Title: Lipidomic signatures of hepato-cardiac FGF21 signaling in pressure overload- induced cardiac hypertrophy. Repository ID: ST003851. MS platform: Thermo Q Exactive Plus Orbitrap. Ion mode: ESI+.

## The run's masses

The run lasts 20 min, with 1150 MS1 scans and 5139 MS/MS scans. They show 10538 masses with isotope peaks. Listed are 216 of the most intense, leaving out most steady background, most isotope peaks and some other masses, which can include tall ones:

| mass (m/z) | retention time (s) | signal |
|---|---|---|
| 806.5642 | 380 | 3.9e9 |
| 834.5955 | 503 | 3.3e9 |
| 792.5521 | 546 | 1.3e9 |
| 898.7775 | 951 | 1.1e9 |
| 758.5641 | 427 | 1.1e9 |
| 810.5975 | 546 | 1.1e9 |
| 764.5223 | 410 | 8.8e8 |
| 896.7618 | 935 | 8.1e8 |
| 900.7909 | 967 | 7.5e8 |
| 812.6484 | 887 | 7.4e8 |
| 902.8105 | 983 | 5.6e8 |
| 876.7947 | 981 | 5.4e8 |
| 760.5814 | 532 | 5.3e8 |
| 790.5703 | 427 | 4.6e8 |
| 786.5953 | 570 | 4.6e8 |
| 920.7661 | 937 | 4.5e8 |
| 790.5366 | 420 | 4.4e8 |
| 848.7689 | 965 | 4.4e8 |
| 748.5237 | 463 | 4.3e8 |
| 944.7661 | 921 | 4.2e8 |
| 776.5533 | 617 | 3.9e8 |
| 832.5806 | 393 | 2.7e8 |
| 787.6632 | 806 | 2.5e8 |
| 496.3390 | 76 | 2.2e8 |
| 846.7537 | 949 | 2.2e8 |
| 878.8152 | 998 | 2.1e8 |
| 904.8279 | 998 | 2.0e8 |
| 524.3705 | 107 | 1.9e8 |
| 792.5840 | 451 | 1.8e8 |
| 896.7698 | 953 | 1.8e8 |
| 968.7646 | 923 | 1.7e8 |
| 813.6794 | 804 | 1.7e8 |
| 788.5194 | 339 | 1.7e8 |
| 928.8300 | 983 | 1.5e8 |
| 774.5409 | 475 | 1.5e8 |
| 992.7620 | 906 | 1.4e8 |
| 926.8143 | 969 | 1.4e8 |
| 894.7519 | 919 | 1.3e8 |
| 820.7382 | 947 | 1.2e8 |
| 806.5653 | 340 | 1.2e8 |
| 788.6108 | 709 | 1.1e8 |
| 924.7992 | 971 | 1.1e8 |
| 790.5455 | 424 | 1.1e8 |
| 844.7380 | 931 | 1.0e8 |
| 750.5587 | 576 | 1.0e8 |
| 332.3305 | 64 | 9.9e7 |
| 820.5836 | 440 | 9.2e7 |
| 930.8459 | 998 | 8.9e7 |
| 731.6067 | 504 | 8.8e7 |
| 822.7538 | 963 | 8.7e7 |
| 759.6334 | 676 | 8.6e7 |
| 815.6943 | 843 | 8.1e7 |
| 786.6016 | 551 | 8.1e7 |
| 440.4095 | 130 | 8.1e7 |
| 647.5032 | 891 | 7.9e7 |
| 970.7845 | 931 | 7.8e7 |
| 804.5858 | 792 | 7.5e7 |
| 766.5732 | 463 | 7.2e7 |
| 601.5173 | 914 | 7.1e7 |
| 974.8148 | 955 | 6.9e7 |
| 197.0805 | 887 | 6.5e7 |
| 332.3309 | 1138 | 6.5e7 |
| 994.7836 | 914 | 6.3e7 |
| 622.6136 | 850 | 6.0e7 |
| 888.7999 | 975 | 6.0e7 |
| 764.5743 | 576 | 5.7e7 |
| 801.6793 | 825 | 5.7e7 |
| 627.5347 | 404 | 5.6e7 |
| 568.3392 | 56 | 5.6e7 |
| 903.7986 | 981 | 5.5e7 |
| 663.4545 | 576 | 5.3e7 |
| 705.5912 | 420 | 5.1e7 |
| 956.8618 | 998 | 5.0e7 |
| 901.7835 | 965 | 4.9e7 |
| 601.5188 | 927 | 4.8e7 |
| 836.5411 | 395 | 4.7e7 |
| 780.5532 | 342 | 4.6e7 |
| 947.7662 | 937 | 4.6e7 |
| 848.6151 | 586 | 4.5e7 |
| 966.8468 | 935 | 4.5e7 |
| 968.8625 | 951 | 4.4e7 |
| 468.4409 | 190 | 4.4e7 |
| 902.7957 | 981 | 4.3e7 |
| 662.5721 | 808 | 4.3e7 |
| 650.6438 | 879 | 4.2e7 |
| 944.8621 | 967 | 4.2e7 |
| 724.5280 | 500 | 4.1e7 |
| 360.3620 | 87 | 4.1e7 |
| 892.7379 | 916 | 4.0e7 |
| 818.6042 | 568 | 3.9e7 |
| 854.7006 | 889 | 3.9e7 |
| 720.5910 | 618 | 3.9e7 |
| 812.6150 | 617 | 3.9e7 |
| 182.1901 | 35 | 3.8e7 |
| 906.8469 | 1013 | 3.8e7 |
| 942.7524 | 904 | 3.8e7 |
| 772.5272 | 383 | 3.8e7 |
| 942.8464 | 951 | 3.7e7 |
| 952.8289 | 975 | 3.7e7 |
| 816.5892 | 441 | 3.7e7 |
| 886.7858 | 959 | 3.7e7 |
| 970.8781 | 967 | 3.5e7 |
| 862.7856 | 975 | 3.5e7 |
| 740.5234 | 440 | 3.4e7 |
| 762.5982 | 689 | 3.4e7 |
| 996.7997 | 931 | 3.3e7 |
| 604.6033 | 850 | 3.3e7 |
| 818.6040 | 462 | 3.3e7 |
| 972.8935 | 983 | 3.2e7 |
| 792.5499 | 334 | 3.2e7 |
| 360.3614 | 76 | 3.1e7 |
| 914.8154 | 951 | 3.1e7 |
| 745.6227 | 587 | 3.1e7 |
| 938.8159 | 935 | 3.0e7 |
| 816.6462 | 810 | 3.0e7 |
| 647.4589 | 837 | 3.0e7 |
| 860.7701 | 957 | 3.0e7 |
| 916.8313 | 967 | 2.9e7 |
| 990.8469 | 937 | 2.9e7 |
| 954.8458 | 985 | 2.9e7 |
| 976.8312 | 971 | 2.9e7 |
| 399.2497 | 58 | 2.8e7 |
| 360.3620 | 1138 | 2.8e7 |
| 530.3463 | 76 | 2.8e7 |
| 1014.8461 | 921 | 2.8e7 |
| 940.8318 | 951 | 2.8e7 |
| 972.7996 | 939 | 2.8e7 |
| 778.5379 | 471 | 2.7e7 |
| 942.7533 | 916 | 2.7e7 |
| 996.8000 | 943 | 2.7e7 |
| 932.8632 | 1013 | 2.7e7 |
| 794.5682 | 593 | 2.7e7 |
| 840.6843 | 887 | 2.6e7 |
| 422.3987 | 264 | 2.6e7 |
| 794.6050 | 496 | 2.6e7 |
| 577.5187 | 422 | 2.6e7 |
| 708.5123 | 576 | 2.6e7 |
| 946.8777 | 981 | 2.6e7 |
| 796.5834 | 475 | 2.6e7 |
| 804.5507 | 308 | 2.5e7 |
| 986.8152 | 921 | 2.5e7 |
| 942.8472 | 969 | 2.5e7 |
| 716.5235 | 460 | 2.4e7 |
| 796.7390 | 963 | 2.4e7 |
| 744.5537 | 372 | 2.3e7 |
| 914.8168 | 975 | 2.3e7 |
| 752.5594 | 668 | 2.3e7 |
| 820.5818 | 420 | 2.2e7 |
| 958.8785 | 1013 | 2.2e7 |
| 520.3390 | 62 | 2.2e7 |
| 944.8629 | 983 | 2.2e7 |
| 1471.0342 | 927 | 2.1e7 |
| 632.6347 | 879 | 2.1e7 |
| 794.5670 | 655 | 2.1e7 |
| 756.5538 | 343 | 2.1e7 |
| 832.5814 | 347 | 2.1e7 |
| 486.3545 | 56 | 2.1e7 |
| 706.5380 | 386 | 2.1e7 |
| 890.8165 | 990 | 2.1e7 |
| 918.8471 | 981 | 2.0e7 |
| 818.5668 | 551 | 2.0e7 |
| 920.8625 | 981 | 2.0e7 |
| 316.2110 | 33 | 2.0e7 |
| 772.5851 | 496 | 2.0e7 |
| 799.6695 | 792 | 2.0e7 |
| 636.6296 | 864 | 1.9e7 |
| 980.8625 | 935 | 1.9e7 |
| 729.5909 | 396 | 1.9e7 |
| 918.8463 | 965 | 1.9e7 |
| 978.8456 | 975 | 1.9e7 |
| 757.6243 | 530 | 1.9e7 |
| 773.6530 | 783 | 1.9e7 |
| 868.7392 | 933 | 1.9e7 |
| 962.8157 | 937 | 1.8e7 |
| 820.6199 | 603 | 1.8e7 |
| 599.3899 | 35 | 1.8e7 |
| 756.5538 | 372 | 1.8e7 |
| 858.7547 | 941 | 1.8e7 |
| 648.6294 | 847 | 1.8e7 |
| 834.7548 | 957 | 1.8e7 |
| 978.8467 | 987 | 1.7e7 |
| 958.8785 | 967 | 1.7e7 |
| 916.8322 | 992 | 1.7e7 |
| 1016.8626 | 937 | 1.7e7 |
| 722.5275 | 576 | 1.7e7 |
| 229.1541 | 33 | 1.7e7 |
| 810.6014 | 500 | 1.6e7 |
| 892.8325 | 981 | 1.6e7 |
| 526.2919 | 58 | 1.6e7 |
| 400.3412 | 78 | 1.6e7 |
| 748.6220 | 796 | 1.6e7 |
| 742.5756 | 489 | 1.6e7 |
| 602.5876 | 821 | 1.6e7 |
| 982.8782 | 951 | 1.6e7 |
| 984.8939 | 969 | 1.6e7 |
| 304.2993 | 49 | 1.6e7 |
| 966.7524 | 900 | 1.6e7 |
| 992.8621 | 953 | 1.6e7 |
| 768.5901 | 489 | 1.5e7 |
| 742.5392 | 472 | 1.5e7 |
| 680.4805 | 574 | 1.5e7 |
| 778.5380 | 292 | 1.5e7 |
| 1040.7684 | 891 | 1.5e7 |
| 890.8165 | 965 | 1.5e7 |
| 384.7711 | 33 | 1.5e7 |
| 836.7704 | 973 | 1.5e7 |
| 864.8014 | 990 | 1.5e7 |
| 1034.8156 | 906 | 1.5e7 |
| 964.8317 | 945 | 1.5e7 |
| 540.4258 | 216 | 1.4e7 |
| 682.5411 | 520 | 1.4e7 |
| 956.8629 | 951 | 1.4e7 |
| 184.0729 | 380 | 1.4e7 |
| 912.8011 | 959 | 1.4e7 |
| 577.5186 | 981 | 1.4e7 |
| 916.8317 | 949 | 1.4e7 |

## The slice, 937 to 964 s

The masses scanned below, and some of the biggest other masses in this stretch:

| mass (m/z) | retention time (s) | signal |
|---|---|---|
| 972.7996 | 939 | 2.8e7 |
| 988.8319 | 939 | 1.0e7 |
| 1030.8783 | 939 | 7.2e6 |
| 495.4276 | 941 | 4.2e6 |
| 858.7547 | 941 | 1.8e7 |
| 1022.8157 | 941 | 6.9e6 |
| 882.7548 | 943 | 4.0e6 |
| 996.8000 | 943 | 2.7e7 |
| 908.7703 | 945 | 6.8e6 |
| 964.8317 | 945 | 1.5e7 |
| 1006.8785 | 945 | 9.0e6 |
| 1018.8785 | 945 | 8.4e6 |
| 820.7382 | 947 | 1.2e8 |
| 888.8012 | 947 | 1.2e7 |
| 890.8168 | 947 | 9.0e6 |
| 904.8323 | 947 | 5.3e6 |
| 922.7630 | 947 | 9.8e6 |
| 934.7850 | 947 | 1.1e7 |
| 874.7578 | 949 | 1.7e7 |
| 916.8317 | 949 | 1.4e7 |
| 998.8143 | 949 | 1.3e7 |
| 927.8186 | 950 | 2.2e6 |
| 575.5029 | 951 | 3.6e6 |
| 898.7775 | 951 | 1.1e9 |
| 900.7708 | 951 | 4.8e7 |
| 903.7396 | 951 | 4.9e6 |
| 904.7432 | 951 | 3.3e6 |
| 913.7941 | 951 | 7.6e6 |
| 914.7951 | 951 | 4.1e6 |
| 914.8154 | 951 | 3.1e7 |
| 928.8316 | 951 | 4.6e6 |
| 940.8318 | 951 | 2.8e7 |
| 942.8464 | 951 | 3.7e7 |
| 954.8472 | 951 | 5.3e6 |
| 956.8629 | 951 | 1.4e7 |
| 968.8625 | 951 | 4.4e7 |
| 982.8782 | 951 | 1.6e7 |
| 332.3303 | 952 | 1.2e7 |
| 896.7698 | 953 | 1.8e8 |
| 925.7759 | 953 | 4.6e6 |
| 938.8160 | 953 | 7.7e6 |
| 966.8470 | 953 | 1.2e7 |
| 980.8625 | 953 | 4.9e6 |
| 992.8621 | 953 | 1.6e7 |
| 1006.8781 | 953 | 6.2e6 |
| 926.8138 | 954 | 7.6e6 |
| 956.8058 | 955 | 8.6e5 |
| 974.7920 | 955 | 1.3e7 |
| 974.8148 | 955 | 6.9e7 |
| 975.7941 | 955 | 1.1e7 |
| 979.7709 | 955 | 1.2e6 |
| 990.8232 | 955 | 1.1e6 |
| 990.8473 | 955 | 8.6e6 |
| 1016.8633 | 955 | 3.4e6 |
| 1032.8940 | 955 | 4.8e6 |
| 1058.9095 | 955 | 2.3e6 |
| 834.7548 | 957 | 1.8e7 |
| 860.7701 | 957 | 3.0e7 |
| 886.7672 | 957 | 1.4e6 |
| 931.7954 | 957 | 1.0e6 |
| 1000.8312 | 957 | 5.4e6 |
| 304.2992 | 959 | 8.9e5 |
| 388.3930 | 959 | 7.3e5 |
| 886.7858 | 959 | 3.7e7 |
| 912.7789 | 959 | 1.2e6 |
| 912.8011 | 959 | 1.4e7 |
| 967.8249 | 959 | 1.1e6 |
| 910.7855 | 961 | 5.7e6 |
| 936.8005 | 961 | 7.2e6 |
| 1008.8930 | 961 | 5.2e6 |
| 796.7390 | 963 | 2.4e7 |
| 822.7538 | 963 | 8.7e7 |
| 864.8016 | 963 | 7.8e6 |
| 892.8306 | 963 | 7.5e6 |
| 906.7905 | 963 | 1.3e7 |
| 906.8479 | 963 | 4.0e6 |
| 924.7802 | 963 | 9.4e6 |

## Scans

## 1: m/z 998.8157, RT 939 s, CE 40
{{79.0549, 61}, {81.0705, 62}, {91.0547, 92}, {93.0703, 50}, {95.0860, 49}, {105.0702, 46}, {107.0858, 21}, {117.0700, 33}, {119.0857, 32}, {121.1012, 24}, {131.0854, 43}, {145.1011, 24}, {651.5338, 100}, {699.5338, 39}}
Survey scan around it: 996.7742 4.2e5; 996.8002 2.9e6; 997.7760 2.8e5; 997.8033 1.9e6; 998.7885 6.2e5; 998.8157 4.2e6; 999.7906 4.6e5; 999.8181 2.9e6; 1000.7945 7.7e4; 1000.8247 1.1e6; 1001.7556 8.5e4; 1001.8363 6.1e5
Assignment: triacylglycerol; TG 62:11; C65H104O6; [M+NH4]+.
Peak formulas, by exact mass: m/z 699.5338 C47H71O4+ | m/z 651.5338 C43H71O4+ | m/z 145.1011 C11H13+ | m/z 131.0854 C10H11+ | m/z 121.1012 C9H13+ | m/z 119.0857 C9H11+ | m/z 117.0700 C9H9+ | m/z 107.0858 C8H11+ | m/z 105.0702 C8H9+ | m/z 95.0860 C7H11+ | m/z 93.0703 C7H9+ | m/z 91.0547 C7H7+ | m/z 81.0705 C6H9+ | m/z 79.0549 C6H7+

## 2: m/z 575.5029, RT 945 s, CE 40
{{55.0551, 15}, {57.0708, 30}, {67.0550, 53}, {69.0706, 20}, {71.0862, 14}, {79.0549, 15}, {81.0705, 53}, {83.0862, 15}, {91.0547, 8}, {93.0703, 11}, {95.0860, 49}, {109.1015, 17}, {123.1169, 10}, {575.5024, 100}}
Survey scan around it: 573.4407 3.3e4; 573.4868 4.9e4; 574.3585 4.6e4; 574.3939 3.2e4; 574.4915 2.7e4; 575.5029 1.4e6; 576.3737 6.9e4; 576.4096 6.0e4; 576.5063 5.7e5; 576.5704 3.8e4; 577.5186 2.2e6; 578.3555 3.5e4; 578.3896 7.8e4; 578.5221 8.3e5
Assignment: Ion formula C37H67O4+; adduct and structure open. Confidence 1.00. Likely class: Glycerolipids.
Peak formulas, by exact mass: m/z 575.5024 precursor | m/z 123.1169 C9H15+ | m/z 109.1015 C8H13+ | m/z 95.0860 C7H11+ | m/z 93.0703 C7H9+ | m/z 91.0547 C7H7+ | m/z 83.0862 C6H11+ | m/z 81.0705 C6H9+ | m/z 79.0549 C6H7+ | m/z 71.0862 C5H11+ | m/z 69.0706 C5H9+ | m/z 67.0550 C5H7+ | m/z 57.0708 C4H9+ | m/z 55.0551 C4H7+

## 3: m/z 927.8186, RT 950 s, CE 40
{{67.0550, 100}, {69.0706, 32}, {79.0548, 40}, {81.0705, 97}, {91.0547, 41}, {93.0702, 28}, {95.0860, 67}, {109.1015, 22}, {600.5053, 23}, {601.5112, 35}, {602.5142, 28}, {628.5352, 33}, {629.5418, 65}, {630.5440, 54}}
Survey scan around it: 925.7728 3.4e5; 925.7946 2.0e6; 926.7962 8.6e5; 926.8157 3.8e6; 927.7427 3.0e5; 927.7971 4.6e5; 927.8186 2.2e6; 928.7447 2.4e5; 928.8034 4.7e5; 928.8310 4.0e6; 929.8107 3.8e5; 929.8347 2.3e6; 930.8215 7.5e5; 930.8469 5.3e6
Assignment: Best ion formula, uncertain: C59H108NO6+. What was isolated is the M+1 isotope of that ion. Confidence 0.81.

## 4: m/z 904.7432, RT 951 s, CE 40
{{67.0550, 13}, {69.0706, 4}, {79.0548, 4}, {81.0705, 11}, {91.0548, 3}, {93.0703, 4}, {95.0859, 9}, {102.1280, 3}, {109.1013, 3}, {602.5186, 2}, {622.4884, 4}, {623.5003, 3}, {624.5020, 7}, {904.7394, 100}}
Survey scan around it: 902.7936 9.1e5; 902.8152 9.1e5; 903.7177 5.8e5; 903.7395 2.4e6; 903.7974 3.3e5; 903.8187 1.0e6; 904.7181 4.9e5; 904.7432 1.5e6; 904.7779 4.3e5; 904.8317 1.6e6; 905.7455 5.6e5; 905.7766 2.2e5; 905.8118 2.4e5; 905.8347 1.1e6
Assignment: Best ion formula, uncertain: C57H100NaO6+. The spectrum may be mixed.

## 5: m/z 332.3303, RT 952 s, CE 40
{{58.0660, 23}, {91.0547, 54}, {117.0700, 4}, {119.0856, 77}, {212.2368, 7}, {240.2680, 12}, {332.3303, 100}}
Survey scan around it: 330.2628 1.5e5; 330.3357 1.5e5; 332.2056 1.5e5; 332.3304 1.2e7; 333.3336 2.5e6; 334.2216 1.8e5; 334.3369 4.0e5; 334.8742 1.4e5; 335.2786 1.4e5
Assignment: Best ion formula, uncertain: C23H42N+. Confidence 0.79.
Peak formulas, by exact mass: m/z 332.3303 precursor | m/z 240.2680 C16H34N+ | m/z 212.2368 C14H30N+ | m/z 119.0856 C9H11+ | m/z 117.0700 C9H9+ | m/z 91.0547 C7H7+ | m/z 58.0660 C3H8N+

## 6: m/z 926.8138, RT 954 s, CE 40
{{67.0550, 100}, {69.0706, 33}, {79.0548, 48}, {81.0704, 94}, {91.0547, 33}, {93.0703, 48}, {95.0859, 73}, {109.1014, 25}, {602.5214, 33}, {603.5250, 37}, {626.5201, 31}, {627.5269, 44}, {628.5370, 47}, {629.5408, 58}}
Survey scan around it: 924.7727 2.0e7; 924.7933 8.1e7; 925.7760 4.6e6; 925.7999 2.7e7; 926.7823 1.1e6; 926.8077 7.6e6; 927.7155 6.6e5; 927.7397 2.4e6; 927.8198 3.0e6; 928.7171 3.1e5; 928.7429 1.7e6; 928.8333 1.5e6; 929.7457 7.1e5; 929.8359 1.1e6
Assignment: Best ion formula, uncertain: C59H108NO6+. Confidence 0.83.
Peak formulas, by exact mass: m/z 629.5408 C40H71NO4+• | m/z 627.5269 C40H69NO4+• | m/z 603.5250 C38H69NO4+• | m/z 109.1014 C8H13+ | m/z 95.0859 C7H11+ | m/z 93.0703 C7H9+ | m/z 91.0547 C7H7+ | m/z 81.0704 C6H9+ | m/z 79.0548 C6H7+ | m/z 69.0706 C5H9+ | m/z 67.0550 C5H7+

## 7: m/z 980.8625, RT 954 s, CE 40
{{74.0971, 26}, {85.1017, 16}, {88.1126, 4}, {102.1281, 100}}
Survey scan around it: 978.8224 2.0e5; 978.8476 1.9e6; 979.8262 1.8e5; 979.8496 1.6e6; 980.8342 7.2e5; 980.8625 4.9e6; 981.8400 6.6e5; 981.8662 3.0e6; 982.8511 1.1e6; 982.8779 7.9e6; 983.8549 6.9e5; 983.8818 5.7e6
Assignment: Best ion formula, uncertain: C63H114NO6+. Confidence 0.81.
Peak formulas, by exact mass: m/z 85.1017 C6H13+

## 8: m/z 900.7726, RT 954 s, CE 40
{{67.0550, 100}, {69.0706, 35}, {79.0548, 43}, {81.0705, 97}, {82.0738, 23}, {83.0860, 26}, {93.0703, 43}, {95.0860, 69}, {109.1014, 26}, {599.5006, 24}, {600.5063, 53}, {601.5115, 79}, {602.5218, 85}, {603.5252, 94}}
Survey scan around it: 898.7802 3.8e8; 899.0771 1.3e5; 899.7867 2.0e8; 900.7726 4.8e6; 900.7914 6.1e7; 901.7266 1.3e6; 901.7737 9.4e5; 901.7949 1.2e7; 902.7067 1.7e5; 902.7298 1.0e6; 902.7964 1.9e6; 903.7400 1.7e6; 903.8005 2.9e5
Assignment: Small ions: 109.1014 C8H13+, 95.0860 C7H11+, 93.0703 C7H9+, 83.0860 C6H11+, 81.0705 C6H9+, 79.0548 C6H7+, 69.0706 C5H9+, 67.0550 C5H7+. Formula: undetermined. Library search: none. The spectrum may be mixed.

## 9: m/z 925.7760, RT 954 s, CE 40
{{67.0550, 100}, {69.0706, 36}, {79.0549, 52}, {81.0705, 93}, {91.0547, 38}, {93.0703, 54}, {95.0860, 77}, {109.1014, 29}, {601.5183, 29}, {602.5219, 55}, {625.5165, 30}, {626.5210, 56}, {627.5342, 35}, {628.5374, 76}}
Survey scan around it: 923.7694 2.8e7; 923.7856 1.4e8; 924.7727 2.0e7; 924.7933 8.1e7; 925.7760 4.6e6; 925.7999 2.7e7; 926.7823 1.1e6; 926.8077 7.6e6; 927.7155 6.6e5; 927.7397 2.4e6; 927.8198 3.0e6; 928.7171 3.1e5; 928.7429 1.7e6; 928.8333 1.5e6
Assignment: Small ions: 109.1014 C8H13+, 95.0860 C7H11+, 93.0703 C7H9+, 91.0547 C7H7+, 81.0705 C6H9+, 79.0549 C6H7+, 69.0706 C5H9+, 67.0550 C5H7+. Formula: undetermined. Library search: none. The spectrum may be mixed.

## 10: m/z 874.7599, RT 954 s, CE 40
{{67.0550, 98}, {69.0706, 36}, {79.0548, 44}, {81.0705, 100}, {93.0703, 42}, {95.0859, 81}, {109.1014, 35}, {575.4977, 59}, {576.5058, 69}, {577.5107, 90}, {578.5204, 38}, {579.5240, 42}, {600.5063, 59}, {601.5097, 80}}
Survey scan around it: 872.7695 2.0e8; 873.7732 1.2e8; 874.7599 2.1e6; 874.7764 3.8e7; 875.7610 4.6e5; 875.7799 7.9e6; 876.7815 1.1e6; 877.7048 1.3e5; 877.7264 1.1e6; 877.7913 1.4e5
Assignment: Small ions: 109.1014 C8H13+, 95.0859 C7H11+, 93.0703 C7H9+, 81.0705 C6H9+, 79.0548 C6H7+, 69.0706 C5H9+, 67.0550 C5H7+. Formula: undetermined. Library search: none. The spectrum may be mixed.

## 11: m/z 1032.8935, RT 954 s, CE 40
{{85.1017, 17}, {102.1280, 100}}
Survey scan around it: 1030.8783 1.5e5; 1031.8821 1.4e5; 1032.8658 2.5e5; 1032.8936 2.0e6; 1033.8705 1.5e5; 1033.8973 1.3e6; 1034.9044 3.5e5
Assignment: Best ion formula, uncertain: C67H118NO6+. Confidence 0.81. Likely class: Glycerolipids.
Peak formulas, by exact mass: m/z 85.1017 C6H13+

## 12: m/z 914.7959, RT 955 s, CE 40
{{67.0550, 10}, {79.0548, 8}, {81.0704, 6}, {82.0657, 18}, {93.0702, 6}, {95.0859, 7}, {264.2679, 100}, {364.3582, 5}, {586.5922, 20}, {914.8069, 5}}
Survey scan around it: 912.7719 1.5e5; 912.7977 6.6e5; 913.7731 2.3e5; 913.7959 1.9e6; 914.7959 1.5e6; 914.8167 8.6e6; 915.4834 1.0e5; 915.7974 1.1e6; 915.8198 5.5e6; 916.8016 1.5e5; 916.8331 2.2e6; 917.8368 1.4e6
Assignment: Best ion formula, uncertain: C58H106NO6+. What was isolated is the M+2 isotope of that ion. Confidence 0.60. The spectrum may be mixed.

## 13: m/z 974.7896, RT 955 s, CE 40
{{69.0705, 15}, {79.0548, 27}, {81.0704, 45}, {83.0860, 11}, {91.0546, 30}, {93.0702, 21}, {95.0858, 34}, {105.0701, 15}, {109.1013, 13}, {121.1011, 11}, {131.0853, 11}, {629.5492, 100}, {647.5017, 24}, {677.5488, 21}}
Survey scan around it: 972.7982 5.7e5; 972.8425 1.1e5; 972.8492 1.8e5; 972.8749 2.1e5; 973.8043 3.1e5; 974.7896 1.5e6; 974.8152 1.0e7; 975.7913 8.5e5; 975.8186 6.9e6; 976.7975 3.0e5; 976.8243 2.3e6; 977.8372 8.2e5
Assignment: Small ions: 131.0853 C10H11+, 121.1011 C9H13+, 109.1013 C8H13+, 105.0701 C8H9+, 95.0858 C7H11+, 93.0702 C7H9+, 91.0546 C7H7+, 83.0860 C6H11+, 81.0704 C6H9+, 79.0548 C6H7+, 69.0705 C5H9+. Formula: undetermined. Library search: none. The spectrum may be mixed.

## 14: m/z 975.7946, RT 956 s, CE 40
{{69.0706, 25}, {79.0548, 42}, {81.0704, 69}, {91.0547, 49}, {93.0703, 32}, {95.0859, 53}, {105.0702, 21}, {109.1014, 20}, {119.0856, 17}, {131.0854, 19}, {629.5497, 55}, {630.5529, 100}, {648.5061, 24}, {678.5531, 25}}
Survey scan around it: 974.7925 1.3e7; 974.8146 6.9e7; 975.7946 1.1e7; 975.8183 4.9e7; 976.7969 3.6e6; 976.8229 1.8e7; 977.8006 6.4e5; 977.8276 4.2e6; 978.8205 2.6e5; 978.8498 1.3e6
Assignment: Small ions: 131.0854 C10H11+, 119.0856 C9H11+, 109.1014 C8H13+, 105.0702 C8H9+, 95.0859 C7H11+, 93.0703 C7H9+, 91.0547 C7H7+, 81.0704 C6H9+, 79.0548 C6H7+, 69.0706 C5H9+. Formula: undetermined. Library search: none. The spectrum may be mixed.

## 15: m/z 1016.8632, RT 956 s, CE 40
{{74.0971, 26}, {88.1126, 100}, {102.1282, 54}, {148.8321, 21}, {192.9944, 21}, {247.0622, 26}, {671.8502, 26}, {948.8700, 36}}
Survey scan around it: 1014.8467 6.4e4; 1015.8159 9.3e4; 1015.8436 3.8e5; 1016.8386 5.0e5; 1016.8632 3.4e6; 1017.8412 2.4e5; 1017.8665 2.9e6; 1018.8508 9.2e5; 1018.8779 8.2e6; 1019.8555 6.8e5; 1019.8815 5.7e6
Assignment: Best ion formula, uncertain: C66H114NO6+. Confidence 0.59.
Peak formulas, by exact mass: m/z 247.0622 C13H11O5+

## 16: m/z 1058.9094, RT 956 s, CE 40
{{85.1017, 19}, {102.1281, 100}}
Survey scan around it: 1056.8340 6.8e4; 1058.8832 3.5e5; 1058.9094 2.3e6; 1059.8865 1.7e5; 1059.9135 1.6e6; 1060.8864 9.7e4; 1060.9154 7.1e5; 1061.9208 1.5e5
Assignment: Small ions: 102.1281 C6H16N+, 85.1017 C6H13+. Formula: undetermined. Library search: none.

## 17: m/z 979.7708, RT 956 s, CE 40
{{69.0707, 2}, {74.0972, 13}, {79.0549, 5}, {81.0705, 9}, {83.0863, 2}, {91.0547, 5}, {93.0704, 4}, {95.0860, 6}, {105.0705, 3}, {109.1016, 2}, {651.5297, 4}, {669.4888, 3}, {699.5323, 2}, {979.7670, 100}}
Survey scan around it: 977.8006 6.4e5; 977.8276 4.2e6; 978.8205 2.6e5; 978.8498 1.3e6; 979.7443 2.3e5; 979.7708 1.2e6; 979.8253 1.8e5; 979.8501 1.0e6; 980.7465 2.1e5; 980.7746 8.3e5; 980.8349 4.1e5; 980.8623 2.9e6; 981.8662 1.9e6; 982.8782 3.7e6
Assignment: Small ions: 109.1016 C8H13+, 105.0705 C8H9+, 95.0860 C7H11+, 93.0704 C7H9+, 91.0547 C7H7+, 83.0863 C6H11+, 81.0705 C6H9+, 79.0549 C6H7+, 74.0972 C4H12N+, 69.0707 C5H9+. Formula: undetermined. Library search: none. The spectrum may be mixed.

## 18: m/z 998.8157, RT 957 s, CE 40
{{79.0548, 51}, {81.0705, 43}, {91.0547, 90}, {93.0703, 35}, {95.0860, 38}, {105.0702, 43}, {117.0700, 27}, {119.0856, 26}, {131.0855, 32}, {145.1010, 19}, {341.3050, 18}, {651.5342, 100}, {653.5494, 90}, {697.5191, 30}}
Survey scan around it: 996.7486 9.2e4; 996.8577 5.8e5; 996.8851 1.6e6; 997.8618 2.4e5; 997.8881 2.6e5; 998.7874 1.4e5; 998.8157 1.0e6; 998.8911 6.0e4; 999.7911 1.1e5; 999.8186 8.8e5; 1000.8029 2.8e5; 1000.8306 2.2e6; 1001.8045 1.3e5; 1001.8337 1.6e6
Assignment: Lipid: TG 62:11 (C65H104O6, [M+NH4]+).
Peak formulas, by exact mass: m/z 697.5191 C47H69O4+ | m/z 653.5494 C43H73O4+ | m/z 651.5342 C43H71O4+ | m/z 341.3050 C21H41O3+ | m/z 145.1010 C11H13+ | m/z 131.0855 C10H11+ | m/z 119.0856 C9H11+ | m/z 117.0700 C9H9+ | m/z 105.0702 C8H9+ | m/z 95.0860 C7H11+ | m/z 93.0703 C7H9+ | m/z 91.0547 C7H7+ | m/z 81.0705 C6H9+ | m/z 79.0548 C6H7+

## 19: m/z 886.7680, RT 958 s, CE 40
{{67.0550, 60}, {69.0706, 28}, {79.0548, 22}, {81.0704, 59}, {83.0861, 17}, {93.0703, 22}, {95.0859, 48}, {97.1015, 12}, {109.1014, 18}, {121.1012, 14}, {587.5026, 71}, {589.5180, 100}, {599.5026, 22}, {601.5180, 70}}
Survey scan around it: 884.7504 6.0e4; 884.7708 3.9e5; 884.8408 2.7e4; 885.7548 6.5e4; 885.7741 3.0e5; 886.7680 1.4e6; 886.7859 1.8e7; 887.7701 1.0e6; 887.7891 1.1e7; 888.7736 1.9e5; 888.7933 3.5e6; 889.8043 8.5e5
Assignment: Small ions: 121.1012 C9H13+, 109.1014 C8H13+, 97.1015 C7H13+, 95.0859 C7H11+, 93.0703 C7H9+, 83.0861 C6H11+, 81.0704 C6H9+, 79.0548 C6H7+, 69.0706 C5H9+, 67.0550 C5H7+. Formula: undetermined. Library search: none. The spectrum may be mixed.

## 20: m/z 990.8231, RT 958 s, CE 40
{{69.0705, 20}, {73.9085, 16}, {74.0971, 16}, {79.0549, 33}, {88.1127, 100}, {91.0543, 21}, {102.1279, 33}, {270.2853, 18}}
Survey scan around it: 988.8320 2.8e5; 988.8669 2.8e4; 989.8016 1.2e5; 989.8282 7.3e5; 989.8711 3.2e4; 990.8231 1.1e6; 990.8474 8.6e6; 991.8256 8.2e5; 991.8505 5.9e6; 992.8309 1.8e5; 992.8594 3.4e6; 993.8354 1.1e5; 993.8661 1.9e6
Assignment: Small ions: 102.1279 C6H16N+, 91.0543 C7H7+, 88.1127 C5H14N+, 79.0549 C6H7+, 74.0971 C4H12N+, 69.0705 C5H9+. Formula: undetermined. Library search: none. The spectrum may be mixed.

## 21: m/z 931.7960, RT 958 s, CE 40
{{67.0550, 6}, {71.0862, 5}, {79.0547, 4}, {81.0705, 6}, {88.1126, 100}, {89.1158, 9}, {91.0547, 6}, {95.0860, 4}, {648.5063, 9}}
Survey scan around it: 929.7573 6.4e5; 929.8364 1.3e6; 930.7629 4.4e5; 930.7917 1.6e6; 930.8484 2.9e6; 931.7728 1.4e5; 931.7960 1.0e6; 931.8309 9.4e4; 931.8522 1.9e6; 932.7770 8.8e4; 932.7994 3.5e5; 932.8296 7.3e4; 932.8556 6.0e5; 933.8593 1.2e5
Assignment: Small ions: 91.0547 C7H7+, 88.1126 C5H14N+, 81.0705 C6H9+, 67.0550 C5H7+. Formula: undetermined. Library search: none. The spectrum may be mixed.

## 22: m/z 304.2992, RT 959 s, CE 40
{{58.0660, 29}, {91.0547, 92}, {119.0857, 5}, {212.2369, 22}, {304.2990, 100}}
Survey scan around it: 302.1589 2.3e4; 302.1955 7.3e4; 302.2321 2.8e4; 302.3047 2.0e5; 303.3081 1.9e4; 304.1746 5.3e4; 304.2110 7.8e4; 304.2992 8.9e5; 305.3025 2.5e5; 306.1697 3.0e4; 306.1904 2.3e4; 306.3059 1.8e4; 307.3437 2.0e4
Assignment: [M]+ of C21H38N: Benzododecinium, CCCCCCCCCCCC[N+](C)(C)Cc1ccccc1, or an isomer much like it. Confidence 0.97. Likely class: Benzene and substituted derivatives.
Peak formulas, by exact mass: m/z 304.2990 precursor | m/z 212.2369 C14H30N+ | m/z 119.0857 C9H11+ | m/z 91.0547 C7H7+ | m/z 58.0660 C3H8N+

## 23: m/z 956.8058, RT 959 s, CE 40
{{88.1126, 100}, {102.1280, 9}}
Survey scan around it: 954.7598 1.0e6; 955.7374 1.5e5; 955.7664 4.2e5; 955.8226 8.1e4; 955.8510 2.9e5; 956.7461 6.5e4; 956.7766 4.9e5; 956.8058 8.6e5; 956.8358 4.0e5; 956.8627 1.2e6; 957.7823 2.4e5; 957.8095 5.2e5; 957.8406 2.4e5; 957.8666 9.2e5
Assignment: Best ion formula, uncertain: C63H106NO5+. This ion alone may not settle the call. Confidence 0.88. The spectrum may be mixed.
Peak formulas, by exact mass: m/z 102.1280 C6H16N+ | m/z 88.1126 C5H14N+

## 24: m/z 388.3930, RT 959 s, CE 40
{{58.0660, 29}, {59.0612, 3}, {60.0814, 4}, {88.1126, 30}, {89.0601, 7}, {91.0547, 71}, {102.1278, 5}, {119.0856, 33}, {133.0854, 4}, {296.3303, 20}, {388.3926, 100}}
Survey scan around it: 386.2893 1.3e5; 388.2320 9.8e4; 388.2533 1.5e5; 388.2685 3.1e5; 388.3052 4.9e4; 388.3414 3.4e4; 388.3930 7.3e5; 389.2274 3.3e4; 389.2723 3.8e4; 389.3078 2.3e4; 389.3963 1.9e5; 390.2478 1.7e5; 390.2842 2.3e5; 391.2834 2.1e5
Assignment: Likely N-Benzyldimethylstearyl ammonium, CCCCCCCCCCCCCCCCCC[N+](C)(C)Cc1ccccc1 or a close isomer (C27H50N, [M]+). Confidence 0.80. Likely class: Benzene and substituted derivatives.
Peak formulas, by exact mass: m/z 388.3926 precursor | m/z 119.0856 C9H11+ | m/z 102.1278 C6H16N+ | m/z 91.0547 C7H7+ | m/z 88.1126 C5H14N+ | m/z 60.0814 C3H10N+ | m/z 58.0660 C3H8N+

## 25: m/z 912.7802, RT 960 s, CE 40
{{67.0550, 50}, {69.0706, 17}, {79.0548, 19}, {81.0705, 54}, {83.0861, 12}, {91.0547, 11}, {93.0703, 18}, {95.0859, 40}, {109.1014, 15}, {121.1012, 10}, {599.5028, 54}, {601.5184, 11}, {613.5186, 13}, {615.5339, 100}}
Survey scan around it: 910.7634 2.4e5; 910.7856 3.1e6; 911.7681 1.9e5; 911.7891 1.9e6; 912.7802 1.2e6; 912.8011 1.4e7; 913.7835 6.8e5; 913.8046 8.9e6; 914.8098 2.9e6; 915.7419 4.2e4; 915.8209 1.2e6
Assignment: Best ion formula, uncertain: C58H104NO6+. The spectrum may be mixed.

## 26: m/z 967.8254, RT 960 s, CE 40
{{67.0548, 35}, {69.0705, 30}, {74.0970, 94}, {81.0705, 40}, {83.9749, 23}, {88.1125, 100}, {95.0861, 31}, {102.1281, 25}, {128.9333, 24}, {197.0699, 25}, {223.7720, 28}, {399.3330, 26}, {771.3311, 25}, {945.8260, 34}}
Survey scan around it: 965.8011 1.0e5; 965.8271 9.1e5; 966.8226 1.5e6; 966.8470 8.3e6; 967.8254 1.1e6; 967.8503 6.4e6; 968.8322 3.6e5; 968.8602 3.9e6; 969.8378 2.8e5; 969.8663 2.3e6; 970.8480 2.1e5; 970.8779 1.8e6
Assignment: Small ions: 102.1281 C6H16N+, 95.0861 C7H11+, 88.1125 C5H14N+, 81.0705 C6H9+, 74.0970 C4H12N+, 69.0705 C5H9+, 67.0548 C5H7+. Formula: undetermined. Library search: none. The spectrum may be mixed.

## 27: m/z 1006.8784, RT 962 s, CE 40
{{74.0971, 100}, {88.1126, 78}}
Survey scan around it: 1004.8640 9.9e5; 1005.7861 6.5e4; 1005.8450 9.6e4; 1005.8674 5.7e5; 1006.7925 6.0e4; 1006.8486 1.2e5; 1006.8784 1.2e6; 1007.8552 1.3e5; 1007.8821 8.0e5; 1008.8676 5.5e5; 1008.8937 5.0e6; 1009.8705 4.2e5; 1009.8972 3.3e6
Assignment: Ion formula C65H116NO6+; adduct and structure open. Confidence 0.99. Likely class: Glycerolipids.

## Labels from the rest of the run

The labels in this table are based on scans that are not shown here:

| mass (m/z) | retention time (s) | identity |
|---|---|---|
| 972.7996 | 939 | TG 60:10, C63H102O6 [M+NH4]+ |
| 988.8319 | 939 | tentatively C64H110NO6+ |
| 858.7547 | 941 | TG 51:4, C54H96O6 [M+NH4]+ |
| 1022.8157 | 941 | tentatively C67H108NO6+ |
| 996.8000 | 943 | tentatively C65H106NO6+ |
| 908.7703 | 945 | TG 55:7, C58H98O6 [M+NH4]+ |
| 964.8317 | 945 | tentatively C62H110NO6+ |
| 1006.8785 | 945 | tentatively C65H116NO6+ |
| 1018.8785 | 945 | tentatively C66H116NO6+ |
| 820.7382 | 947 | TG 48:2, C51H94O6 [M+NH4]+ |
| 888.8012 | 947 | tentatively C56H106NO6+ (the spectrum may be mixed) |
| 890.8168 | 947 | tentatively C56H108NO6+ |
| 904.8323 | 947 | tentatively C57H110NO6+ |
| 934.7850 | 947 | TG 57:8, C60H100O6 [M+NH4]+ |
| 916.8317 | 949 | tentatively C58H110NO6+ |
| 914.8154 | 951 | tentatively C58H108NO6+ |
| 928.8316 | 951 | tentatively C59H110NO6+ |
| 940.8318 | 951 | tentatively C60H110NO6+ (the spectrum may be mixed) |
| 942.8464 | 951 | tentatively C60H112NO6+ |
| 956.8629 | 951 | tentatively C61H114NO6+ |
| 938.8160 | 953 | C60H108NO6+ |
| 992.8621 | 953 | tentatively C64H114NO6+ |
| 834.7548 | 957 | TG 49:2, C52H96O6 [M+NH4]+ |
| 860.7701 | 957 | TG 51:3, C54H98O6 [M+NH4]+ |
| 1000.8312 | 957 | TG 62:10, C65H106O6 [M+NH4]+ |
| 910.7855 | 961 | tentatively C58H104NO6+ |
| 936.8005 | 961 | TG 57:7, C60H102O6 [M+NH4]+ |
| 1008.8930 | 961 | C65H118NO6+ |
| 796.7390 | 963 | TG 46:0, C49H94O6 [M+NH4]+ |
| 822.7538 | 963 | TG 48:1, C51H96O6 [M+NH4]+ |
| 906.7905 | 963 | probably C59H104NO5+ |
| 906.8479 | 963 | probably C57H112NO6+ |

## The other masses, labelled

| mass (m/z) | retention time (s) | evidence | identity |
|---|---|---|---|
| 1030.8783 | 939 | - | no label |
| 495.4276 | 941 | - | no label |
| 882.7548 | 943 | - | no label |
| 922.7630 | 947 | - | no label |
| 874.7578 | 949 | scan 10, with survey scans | probably an isotope peak of 872.7648 |
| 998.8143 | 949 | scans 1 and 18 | TG 62:11, C65H104O6 [M+NH4]+ |
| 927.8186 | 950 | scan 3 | perhaps an isotope peak of C59H108NO6+ |
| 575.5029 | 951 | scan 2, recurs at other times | C37H67O4+ (perhaps background, or a peak's tail) |
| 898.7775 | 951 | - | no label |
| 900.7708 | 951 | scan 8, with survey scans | probably an isotope peak of 898.7775 |
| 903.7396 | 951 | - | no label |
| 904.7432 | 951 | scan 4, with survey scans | probably an isotope peak of 903.7396 |
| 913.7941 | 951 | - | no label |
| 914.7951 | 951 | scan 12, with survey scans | probably an isotope peak of 913.7941 |
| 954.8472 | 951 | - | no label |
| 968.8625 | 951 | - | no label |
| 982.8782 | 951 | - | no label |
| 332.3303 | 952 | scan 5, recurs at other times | tentatively C23H42N+ (perhaps background, or a peak's tail) |
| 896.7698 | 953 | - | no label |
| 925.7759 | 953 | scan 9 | no label |
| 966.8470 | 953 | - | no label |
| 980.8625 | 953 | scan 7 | tentatively C63H114NO6+ |
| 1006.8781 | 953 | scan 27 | C65H116NO6+ |
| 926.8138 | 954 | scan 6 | tentatively C59H108NO6+ |
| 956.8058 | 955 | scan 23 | tentatively C63H106NO5+ (the spectrum may be mixed) |
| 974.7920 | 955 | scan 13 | no label |
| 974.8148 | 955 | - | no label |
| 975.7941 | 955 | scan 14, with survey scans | probably an isotope peak of 974.7920 |
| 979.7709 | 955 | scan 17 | no label |
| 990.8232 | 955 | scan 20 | no label |
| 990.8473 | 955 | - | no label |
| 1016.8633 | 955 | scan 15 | tentatively C66H114NO6+ |
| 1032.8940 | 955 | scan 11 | tentatively C67H118NO6+ |
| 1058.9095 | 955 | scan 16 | no label |
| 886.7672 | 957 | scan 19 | no label |
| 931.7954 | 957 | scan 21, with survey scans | probably an isotope peak of 930.7914 |
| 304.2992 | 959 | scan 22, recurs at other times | Benzododecinium or an isomer, C21H38N [M]+, usually a lab contaminant (perhaps background, or a peak's tail) |
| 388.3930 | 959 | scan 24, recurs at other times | likely N-Benzyldimethylstearyl ammonium or an isomer, C27H50N [M]+, usually a lab contaminant (perhaps background, or a peak's tail) |
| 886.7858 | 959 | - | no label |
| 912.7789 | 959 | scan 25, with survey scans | probably an isotope peak of 910.7855 |
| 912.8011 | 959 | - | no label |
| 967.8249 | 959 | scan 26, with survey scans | probably an isotope peak of 966.8219 |
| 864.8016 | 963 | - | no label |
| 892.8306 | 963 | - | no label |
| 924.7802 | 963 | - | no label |